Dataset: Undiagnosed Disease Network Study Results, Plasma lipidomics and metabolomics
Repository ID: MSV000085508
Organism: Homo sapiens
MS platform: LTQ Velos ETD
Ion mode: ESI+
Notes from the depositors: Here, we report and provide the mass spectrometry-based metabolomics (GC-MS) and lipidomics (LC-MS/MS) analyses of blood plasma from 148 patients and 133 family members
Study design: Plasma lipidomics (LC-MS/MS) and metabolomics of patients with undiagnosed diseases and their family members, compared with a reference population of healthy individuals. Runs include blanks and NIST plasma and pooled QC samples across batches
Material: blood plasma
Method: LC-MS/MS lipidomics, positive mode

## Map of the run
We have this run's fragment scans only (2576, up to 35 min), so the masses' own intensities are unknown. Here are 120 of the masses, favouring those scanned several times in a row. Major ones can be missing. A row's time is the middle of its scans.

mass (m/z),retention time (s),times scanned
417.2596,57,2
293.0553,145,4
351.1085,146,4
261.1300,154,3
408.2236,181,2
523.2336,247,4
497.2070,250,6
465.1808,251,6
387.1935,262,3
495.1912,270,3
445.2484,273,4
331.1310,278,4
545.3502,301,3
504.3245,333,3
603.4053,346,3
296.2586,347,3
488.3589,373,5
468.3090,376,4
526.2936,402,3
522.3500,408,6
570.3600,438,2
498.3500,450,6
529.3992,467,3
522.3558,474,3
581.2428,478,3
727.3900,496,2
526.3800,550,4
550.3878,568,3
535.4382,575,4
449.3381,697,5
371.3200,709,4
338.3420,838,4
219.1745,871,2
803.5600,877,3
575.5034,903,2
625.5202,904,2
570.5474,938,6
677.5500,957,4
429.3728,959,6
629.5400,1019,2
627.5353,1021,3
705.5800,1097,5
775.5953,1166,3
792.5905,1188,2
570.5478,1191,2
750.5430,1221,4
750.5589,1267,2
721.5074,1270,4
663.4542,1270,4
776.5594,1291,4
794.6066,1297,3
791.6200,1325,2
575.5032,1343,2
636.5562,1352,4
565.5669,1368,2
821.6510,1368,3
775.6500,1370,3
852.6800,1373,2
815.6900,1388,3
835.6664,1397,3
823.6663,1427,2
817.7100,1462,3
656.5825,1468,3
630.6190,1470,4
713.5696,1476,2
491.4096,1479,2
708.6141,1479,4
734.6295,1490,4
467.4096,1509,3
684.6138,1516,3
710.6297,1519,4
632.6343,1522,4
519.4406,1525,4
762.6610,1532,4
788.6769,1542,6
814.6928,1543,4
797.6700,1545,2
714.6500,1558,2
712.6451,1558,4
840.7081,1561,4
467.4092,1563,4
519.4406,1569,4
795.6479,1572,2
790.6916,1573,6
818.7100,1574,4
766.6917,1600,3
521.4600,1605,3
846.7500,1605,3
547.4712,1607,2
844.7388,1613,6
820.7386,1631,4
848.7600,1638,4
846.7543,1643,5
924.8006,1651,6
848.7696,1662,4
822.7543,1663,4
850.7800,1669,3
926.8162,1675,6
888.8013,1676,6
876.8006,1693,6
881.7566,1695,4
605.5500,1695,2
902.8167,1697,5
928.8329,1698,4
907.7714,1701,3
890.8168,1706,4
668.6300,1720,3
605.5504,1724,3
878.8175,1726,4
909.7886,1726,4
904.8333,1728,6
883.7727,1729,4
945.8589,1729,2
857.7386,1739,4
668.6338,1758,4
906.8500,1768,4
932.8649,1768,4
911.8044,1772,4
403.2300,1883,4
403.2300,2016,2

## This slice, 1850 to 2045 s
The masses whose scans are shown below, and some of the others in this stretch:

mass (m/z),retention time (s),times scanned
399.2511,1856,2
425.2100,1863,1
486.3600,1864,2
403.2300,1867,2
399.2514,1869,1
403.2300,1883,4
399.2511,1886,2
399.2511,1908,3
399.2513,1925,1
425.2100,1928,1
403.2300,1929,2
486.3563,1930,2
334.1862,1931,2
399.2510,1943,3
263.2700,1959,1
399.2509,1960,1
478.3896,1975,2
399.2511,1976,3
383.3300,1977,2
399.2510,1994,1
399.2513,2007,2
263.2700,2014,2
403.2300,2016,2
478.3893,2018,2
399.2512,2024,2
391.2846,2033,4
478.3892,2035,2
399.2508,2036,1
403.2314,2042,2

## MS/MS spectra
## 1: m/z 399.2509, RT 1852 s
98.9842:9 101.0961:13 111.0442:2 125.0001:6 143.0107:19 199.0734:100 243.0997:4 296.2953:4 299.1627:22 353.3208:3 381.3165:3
Formula C18H39O7P, ion [M+H]+. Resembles Tri(butoxyethyl)phosphate (CCCCOCCOP(=O)(OCCOCCCC)OCCOCCCC) but not peak for peak; possibly an isomer.
Annotated peaks:
m/z 98.9842 H4O4P+
m/z 101.0961 C6H13O+
m/z 125.0001 C2H6O4P+
m/z 143.0107 C2H8O5P+
m/z 199.0734 C6H16O5P+
m/z 243.0997 C8H20O6P+
m/z 299.1627 C12H28O6P+

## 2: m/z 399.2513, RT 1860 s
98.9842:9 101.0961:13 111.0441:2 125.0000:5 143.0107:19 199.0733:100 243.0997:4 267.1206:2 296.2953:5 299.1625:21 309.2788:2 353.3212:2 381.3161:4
[M+H]+ of C18H39O7P. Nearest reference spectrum Tri(butoxyethyl)phosphate, CCCCOCCOP(=O)(OCCOCCCC)OCCOCCCC; the fit is partial, so an isomer is as likely.
Annotated peaks:
m/z 98.9842 H4O4P+
m/z 101.0961 C6H13O+
m/z 125.0000 C2H6O4P+
m/z 143.0107 C2H8O5P+
m/z 199.0733 C6H16O5P+
m/z 243.0997 C8H20O6P+
m/z 299.1625 C12H28O6P+

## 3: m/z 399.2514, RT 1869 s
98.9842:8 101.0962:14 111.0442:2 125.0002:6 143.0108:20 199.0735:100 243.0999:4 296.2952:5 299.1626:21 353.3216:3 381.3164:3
Formula C18H39O7P, ion [M+H]+. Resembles Tri(butoxyethyl)phosphate (C(COP(=O)(OCCOCCCC)OCCOCCCC)OCCCC) but not peak for peak; possibly an isomer.
Annotated peaks:
m/z 98.9842 H4O4P+
m/z 101.0962 C6H13O+
m/z 125.0002 C2H6O4P+
m/z 143.0108 C2H8O5P+
m/z 199.0735 C6H16O5P+
m/z 243.0999 C8H20O6P+
m/z 299.1626 C12H28O6P+

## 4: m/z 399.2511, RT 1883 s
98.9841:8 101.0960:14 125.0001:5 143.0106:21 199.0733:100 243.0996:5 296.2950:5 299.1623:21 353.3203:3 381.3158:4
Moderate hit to Tri(butoxyethyl)phosphate, CCCCOCCOP(=O)(OCCOCCCC)OCCOCCCC; C18H39O7P as [M+H]+. The formula is firmer than the structure.
Annotated peaks:
m/z 98.9841 H4O4P+
m/z 101.0960 C6H13O+
m/z 125.0001 C2H6O4P+
m/z 143.0106 C2H8O5P+
m/z 199.0733 C6H16O5P+
m/z 243.0996 C8H20O6P+
m/z 299.1623 C12H28O6P+

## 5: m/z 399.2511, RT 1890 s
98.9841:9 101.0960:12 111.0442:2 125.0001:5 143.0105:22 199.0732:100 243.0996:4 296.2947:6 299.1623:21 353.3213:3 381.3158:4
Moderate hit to Tri(butoxyethyl)phosphate, CCCCOCCOP(=O)(OCCOCCCC)OCCOCCCC; C18H39O7P as [M+H]+. The formula is firmer than the structure.
Annotated peaks:
m/z 98.9841 H4O4P+
m/z 101.0960 C6H13O+
m/z 125.0001 C2H6O4P+
m/z 143.0105 C2H8O5P+
m/z 199.0732 C6H16O5P+
m/z 243.0996 C8H20O6P+
m/z 299.1623 C12H28O6P+

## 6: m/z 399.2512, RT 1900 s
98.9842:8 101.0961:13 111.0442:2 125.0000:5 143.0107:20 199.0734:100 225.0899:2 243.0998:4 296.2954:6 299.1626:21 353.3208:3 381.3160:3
[M+H]+ of C18H39O7P. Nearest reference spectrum Tri(butoxyethyl)phosphate, CCCCOCCOP(=O)(OCCOCCCC)OCCOCCCC; the fit is partial, so an isomer is as likely.
Annotated peaks:
m/z 98.9842 H4O4P+
m/z 101.0961 C6H13O+
m/z 125.0000 C2H6O4P+
m/z 143.0107 C2H8O5P+
m/z 199.0734 C6H16O5P+
m/z 225.0899 C8H18O5P+
m/z 243.0998 C8H20O6P+
m/z 299.1626 C12H28O6P+

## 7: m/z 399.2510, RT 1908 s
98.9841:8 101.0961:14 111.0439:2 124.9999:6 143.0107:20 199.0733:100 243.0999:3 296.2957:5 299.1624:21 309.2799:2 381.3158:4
[M+H]+ of C18H39O7P. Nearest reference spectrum Tri(butoxyethyl)phosphate, CCCCOCCOP(=O)(OCCOCCCC)OCCOCCCC; the fit is partial, so an isomer is as likely.
Annotated peaks:
m/z 98.9841 H4O4P+
m/z 101.0961 C6H13O+
m/z 124.9999 C2H6O4P+
m/z 143.0107 C2H8O5P+
m/z 199.0733 C6H16O5P+
m/z 243.0999 C8H20O6P+
m/z 299.1624 C12H28O6P+

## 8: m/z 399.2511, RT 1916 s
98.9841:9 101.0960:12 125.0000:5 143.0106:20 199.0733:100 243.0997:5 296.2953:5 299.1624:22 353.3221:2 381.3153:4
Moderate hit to Tri(butoxyethyl)phosphate, O=P(OCCOCCCC)(OCCOCCCC)OCCOCCCC; C18H39O7P as [M+H]+. The formula is firmer than the structure.
Annotated peaks:
m/z 98.9841 H4O4P+
m/z 101.0960 C6H13O+
m/z 125.0000 C2H6O4P+
m/z 143.0106 C2H8O5P+
m/z 199.0733 C6H16O5P+
m/z 243.0997 C8H20O6P+
m/z 299.1624 C12H28O6P+

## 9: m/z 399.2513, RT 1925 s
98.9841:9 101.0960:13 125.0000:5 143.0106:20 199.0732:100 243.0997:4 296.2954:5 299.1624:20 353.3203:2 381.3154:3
C18H39O7P, [M+H]+: Tri(butoxyethyl)phosphate or an isomer (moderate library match). CCCCOCCOP(=O)(OCCOCCCC)OCCOCCCC.
Annotated peaks:
m/z 98.9841 H4O4P+
m/z 101.0960 C6H13O+
m/z 125.0000 C2H6O4P+
m/z 143.0106 C2H8O5P+
m/z 199.0732 C6H16O5P+
m/z 243.0997 C8H20O6P+
m/z 299.1624 C12H28O6P+

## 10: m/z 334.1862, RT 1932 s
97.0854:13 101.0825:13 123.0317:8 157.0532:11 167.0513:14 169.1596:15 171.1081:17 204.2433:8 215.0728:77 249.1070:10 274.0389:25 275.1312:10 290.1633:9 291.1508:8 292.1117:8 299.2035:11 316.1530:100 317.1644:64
Small ions: 169.1596 C11H21O+, 101.0825 C3H9N4+.

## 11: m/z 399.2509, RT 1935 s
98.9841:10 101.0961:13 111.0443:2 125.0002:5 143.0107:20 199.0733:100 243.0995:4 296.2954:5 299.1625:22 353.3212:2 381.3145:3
[M+H]+ of C18H39O7P. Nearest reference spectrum Tri(butoxyethyl)phosphate, CCCCOCCOP(=O)(OCCOCCCC)OCCOCCCC; the fit is partial, so an isomer is as likely.
Annotated peaks:
m/z 98.9841 H4O4P+
m/z 101.0961 C6H13O+
m/z 125.0002 C2H6O4P+
m/z 143.0107 C2H8O5P+
m/z 199.0733 C6H16O5P+
m/z 243.0995 C8H20O6P+
m/z 299.1625 C12H28O6P+

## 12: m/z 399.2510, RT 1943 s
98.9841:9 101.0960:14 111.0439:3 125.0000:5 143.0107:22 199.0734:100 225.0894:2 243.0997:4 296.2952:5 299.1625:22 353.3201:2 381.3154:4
C18H39O7P, [M+H]+: Tri(butoxyethyl)phosphate or an isomer (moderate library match). CCCCOCCOP(=O)(OCCOCCCC)OCCOCCCC.
Annotated peaks:
m/z 98.9841 H4O4P+
m/z 101.0960 C6H13O+
m/z 125.0000 C2H6O4P+
m/z 143.0107 C2H8O5P+
m/z 199.0734 C6H16O5P+
m/z 225.0894 C8H18O5P+
m/z 243.0997 C8H20O6P+
m/z 299.1625 C12H28O6P+

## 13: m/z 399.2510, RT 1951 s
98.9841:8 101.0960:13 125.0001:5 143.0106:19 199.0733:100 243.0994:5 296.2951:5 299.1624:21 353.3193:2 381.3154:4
Level 3: C18H39O7P | [M+H]+ | Tri(butoxyethyl)phosphate or isomer | CCCCOCCOP(=O)(OCCOCCCC)OCCOCCCC.
Annotated peaks:
m/z 98.9841 H4O4P+
m/z 101.0960 C6H13O+
m/z 125.0001 C2H6O4P+
m/z 143.0106 C2H8O5P+
m/z 199.0733 C6H16O5P+
m/z 243.0994 C8H20O6P+
m/z 299.1624 C12H28O6P+

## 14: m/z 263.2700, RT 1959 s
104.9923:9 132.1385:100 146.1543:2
Best ion formula, uncertain: C14H35N2O2+.
Annotated peaks:
m/z 132.1385 C7H18NO+

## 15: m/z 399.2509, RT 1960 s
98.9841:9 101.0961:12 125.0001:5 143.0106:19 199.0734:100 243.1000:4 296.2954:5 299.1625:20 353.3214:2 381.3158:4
Formula C18H39O7P, ion [M+H]+. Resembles Tri(butoxyethyl)phosphate (CCCCOCCOP(=O)(OCCOCCCC)OCCOCCCC) but not peak for peak; possibly an isomer.
Annotated peaks:
m/z 98.9841 H4O4P+
m/z 101.0961 C6H13O+
m/z 125.0001 C2H6O4P+
m/z 143.0106 C2H8O5P+
m/z 199.0734 C6H16O5P+
m/z 243.1000 C8H20O6P+
m/z 299.1625 C12H28O6P+

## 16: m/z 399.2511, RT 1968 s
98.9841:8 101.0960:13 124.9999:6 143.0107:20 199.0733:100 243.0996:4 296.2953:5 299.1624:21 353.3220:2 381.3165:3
[M+H]+ of C18H39O7P. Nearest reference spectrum Tri(butoxyethyl)phosphate, CCCCOCCOP(=O)(OCCOCCCC)OCCOCCCC; the fit is partial, so an isomer is as likely.
Annotated peaks:
m/z 98.9841 H4O4P+
m/z 101.0960 C6H13O+
m/z 124.9999 C2H6O4P+
m/z 143.0107 C2H8O5P+
m/z 199.0733 C6H16O5P+
m/z 243.0996 C8H20O6P+
m/z 299.1624 C12H28O6P+

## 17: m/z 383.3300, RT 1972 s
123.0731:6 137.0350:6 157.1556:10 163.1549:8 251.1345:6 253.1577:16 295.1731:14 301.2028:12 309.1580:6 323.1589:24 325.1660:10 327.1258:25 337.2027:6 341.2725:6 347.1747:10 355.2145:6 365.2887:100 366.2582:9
Best ion formula, uncertain: C27H43O+. A better scan would help confirm this.

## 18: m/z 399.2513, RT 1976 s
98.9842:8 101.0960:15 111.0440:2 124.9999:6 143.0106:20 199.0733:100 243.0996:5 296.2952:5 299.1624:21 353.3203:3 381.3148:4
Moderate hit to Tri(butoxyethyl)phosphate, CCCCOCCOP(=O)(OCCOCCCC)OCCOCCCC; C18H39O7P as [M+H]+. The formula is firmer than the structure.
Annotated peaks:
m/z 98.9842 H4O4P+
m/z 101.0960 C6H13O+
m/z 124.9999 C2H6O4P+
m/z 143.0106 C2H8O5P+
m/z 199.0733 C6H16O5P+
m/z 243.0996 C8H20O6P+
m/z 299.1624 C12H28O6P+

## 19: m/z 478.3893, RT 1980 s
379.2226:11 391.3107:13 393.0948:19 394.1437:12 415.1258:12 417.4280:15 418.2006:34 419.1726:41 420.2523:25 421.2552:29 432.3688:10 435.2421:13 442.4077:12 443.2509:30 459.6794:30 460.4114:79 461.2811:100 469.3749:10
Best ion formula, uncertain: C29H52NO4+. A better scan would help confirm this.

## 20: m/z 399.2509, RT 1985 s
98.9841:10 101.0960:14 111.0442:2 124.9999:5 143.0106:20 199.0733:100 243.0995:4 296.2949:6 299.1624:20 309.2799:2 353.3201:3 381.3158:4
Formula C18H39O7P, ion [M+H]+. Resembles Tri(butoxyethyl)phosphate (CCCCOCCOP(=O)(OCCOCCCC)OCCOCCCC) but not peak for peak; possibly an isomer.
Annotated peaks:
m/z 98.9841 H4O4P+
m/z 101.0960 C6H13O+
m/z 124.9999 C2H6O4P+
m/z 143.0106 C2H8O5P+
m/z 199.0733 C6H16O5P+
m/z 243.0995 C8H20O6P+
m/z 299.1624 C12H28O6P+

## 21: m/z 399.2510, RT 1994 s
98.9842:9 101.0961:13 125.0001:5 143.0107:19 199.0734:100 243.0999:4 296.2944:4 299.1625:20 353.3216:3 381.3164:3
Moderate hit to Tri(butoxyethyl)phosphate, CCCCOCCOP(=O)(OCCOCCCC)OCCOCCCC; C18H39O7P as [M+H]+. The formula is firmer than the structure.
Annotated peaks:
m/z 98.9842 H4O4P+
m/z 101.0961 C6H13O+
m/z 125.0001 C2H6O4P+
m/z 143.0107 C2H8O5P+
m/z 199.0734 C6H16O5P+
m/z 243.0999 C8H20O6P+
m/z 299.1625 C12H28O6P+

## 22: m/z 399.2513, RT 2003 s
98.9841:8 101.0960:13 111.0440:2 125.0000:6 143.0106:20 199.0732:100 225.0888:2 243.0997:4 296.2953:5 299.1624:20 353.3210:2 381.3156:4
Formula C18H39O7P, ion [M+H]+. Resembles Tri(butoxyethyl)phosphate (CCCCOCCOP(=O)(OCCOCCCC)OCCOCCCC) but not peak for peak; possibly an isomer.
Annotated peaks:
m/z 98.9841 H4O4P+
m/z 101.0960 C6H13O+
m/z 125.0000 C2H6O4P+
m/z 143.0106 C2H8O5P+
m/z 199.0732 C6H16O5P+
m/z 225.0888 C8H18O5P+
m/z 243.0997 C8H20O6P+
m/z 299.1624 C12H28O6P+

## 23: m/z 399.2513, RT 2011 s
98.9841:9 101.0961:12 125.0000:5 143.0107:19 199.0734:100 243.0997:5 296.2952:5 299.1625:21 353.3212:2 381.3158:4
C18H39O7P, [M+H]+: Tri(butoxyethyl)phosphate or an isomer (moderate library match). CCCCOCCOP(=O)(OCCOCCCC)OCCOCCCC.
Annotated peaks:
m/z 98.9841 H4O4P+
m/z 101.0961 C6H13O+
m/z 125.0000 C2H6O4P+
m/z 143.0107 C2H8O5P+
m/z 199.0734 C6H16O5P+
m/z 243.0997 C8H20O6P+
m/z 299.1625 C12H28O6P+

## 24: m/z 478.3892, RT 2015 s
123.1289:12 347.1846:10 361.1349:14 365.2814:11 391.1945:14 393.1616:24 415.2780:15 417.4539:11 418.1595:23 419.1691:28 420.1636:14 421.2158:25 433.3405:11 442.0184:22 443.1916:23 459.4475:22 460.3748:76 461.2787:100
Best ion formula, uncertain: C29H52NO4+.

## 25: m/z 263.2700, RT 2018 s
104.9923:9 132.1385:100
Best ion formula, uncertain: C14H35N2O2+.
Annotated peaks:
m/z 132.1385 C7H18NO+

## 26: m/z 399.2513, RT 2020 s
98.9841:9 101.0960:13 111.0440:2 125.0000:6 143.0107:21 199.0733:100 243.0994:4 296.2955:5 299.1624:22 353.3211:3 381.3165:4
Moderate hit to Tri(butoxyethyl)phosphate, CCCCOCCOP(=O)(OCCOCCCC)OCCOCCCC; C18H39O7P as [M+H]+. The formula is firmer than the structure.
Annotated peaks:
m/z 98.9841 H4O4P+
m/z 101.0960 C6H13O+
m/z 125.0000 C2H6O4P+
m/z 143.0107 C2H8O5P+
m/z 199.0733 C6H16O5P+
m/z 243.0994 C8H20O6P+
m/z 299.1624 C12H28O6P+

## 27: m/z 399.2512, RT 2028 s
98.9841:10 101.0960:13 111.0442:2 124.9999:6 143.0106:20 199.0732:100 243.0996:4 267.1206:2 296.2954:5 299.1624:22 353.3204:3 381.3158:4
C18H39O7P, [M+H]+: Tri(butoxyethyl)phosphate or an isomer (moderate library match). CCCCOCCOP(=O)(OCCOCCCC)OCCOCCCC.
Annotated peaks:
m/z 98.9841 H4O4P+
m/z 101.0960 C6H13O+
m/z 124.9999 C2H6O4P+
m/z 143.0106 C2H8O5P+
m/z 199.0732 C6H16O5P+
m/z 243.0996 C8H20O6P+
m/z 299.1624 C12H28O6P+

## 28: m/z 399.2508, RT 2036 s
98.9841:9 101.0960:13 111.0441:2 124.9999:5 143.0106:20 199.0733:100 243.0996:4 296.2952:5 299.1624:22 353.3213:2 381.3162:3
[M+H]+ of C18H39O7P. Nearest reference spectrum Tri(butoxyethyl)phosphate, CCCCOCCOP(=O)(OCCOCCCC)OCCOCCCC; the fit is partial, so an isomer is as likely.
Annotated peaks:
m/z 98.9841 H4O4P+
m/z 101.0960 C6H13O+
m/z 124.9999 C2H6O4P+
m/z 143.0106 C2H8O5P+
m/z 199.0733 C6H16O5P+
m/z 243.0996 C8H20O6P+
m/z 299.1624 C12H28O6P+

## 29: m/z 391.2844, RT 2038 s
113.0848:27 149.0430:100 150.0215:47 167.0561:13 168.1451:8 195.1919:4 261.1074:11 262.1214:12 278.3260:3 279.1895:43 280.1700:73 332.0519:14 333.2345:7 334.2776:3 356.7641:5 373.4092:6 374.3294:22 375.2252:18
Best ion formula, uncertain: C24H39O4+. A better scan would help confirm this. Much of the strong signal is not assigned to this ion.

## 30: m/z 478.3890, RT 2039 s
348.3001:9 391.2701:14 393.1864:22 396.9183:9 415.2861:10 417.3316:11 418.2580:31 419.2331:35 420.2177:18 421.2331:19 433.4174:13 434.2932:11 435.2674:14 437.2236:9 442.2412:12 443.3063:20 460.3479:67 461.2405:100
Best ion formula, uncertain: C29H52NO4+.

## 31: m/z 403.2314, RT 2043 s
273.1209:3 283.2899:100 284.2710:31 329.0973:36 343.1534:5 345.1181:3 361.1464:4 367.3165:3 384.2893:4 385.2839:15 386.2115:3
Best ion formula, uncertain: C20H35O8+. A better scan would help confirm this. Much of the strong signal is not assigned to this ion.

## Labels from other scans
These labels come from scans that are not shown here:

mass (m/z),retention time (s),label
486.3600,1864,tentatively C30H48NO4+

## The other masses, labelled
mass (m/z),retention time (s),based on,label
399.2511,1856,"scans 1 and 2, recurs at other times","tentatively Tri(butoxyethyl)phosphate or an isomer, C18H39O7P [M+H]+, usually a lab contaminant (perhaps background, or a peak's tail)"
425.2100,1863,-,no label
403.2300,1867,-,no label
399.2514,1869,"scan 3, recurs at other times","tentatively Tri(butoxyethyl)phosphate or an isomer, C18H39O7P [M+H]+, usually a lab contaminant (perhaps background, or a peak's tail)"
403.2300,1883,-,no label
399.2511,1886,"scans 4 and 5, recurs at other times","tentatively Tri(butoxyethyl)phosphate or an isomer, C18H39O7P [M+H]+, usually a lab contaminant (perhaps background, or a peak's tail)"
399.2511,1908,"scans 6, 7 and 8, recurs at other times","tentatively Tri(butoxyethyl)phosphate or an isomer, C18H39O7P [M+H]+, usually a lab contaminant (perhaps background, or a peak's tail)"
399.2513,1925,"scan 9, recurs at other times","tentatively Tri(butoxyethyl)phosphate or an isomer, C18H39O7P [M+H]+, usually a lab contaminant (perhaps background, or a peak's tail)"
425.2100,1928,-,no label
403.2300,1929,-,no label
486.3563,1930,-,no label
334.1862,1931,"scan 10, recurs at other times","no label (perhaps background, or a peak's tail)"
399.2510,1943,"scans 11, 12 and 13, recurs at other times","tentatively Tri(butoxyethyl)phosphate or an isomer, C18H39O7P [M+H]+, usually a lab contaminant (perhaps background, or a peak's tail)"
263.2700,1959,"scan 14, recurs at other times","tentatively C14H35N2O2+ (perhaps background, or a peak's tail)"
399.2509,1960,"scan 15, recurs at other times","tentatively Tri(butoxyethyl)phosphate or an isomer, C18H39O7P [M+H]+, usually a lab contaminant (perhaps background, or a peak's tail)"
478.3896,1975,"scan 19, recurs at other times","tentatively C29H52NO4+ (perhaps background, or a peak's tail)"
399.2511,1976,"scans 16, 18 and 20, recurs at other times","tentatively Tri(butoxyethyl)phosphate or an isomer, C18H39O7P [M+H]+, usually a lab contaminant (perhaps background, or a peak's tail)"
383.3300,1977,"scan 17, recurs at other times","tentatively C27H43O+ (perhaps background, or a peak's tail)"
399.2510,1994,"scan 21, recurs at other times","tentatively Tri(butoxyethyl)phosphate or an isomer, C18H39O7P [M+H]+, usually a lab contaminant (perhaps background, or a peak's tail)"
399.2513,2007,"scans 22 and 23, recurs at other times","tentatively Tri(butoxyethyl)phosphate or an isomer, C18H39O7P [M+H]+, usually a lab contaminant (perhaps background, or a peak's tail)"
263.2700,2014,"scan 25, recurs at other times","tentatively C14H35N2O2+ (perhaps background, or a peak's tail)"
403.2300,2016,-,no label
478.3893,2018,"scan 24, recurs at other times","tentatively C29H52NO4+ (perhaps background, or a peak's tail)"
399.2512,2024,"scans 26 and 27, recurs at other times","tentatively Tri(butoxyethyl)phosphate or an isomer, C18H39O7P [M+H]+, usually a lab contaminant (perhaps background, or a peak's tail)"
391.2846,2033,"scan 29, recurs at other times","tentatively C24H39O4+ (the spectrum may be mixed) (perhaps background, or a peak's tail)"
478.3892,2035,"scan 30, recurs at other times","tentatively C29H52NO4+ (perhaps background, or a peak's tail)"
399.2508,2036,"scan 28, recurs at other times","tentatively Tri(butoxyethyl)phosphate or an isomer, C18H39O7P [M+H]+, usually a lab contaminant (perhaps background, or a peak's tail)"
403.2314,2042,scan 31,tentatively C20H35O8+ (the spectrum may be mixed)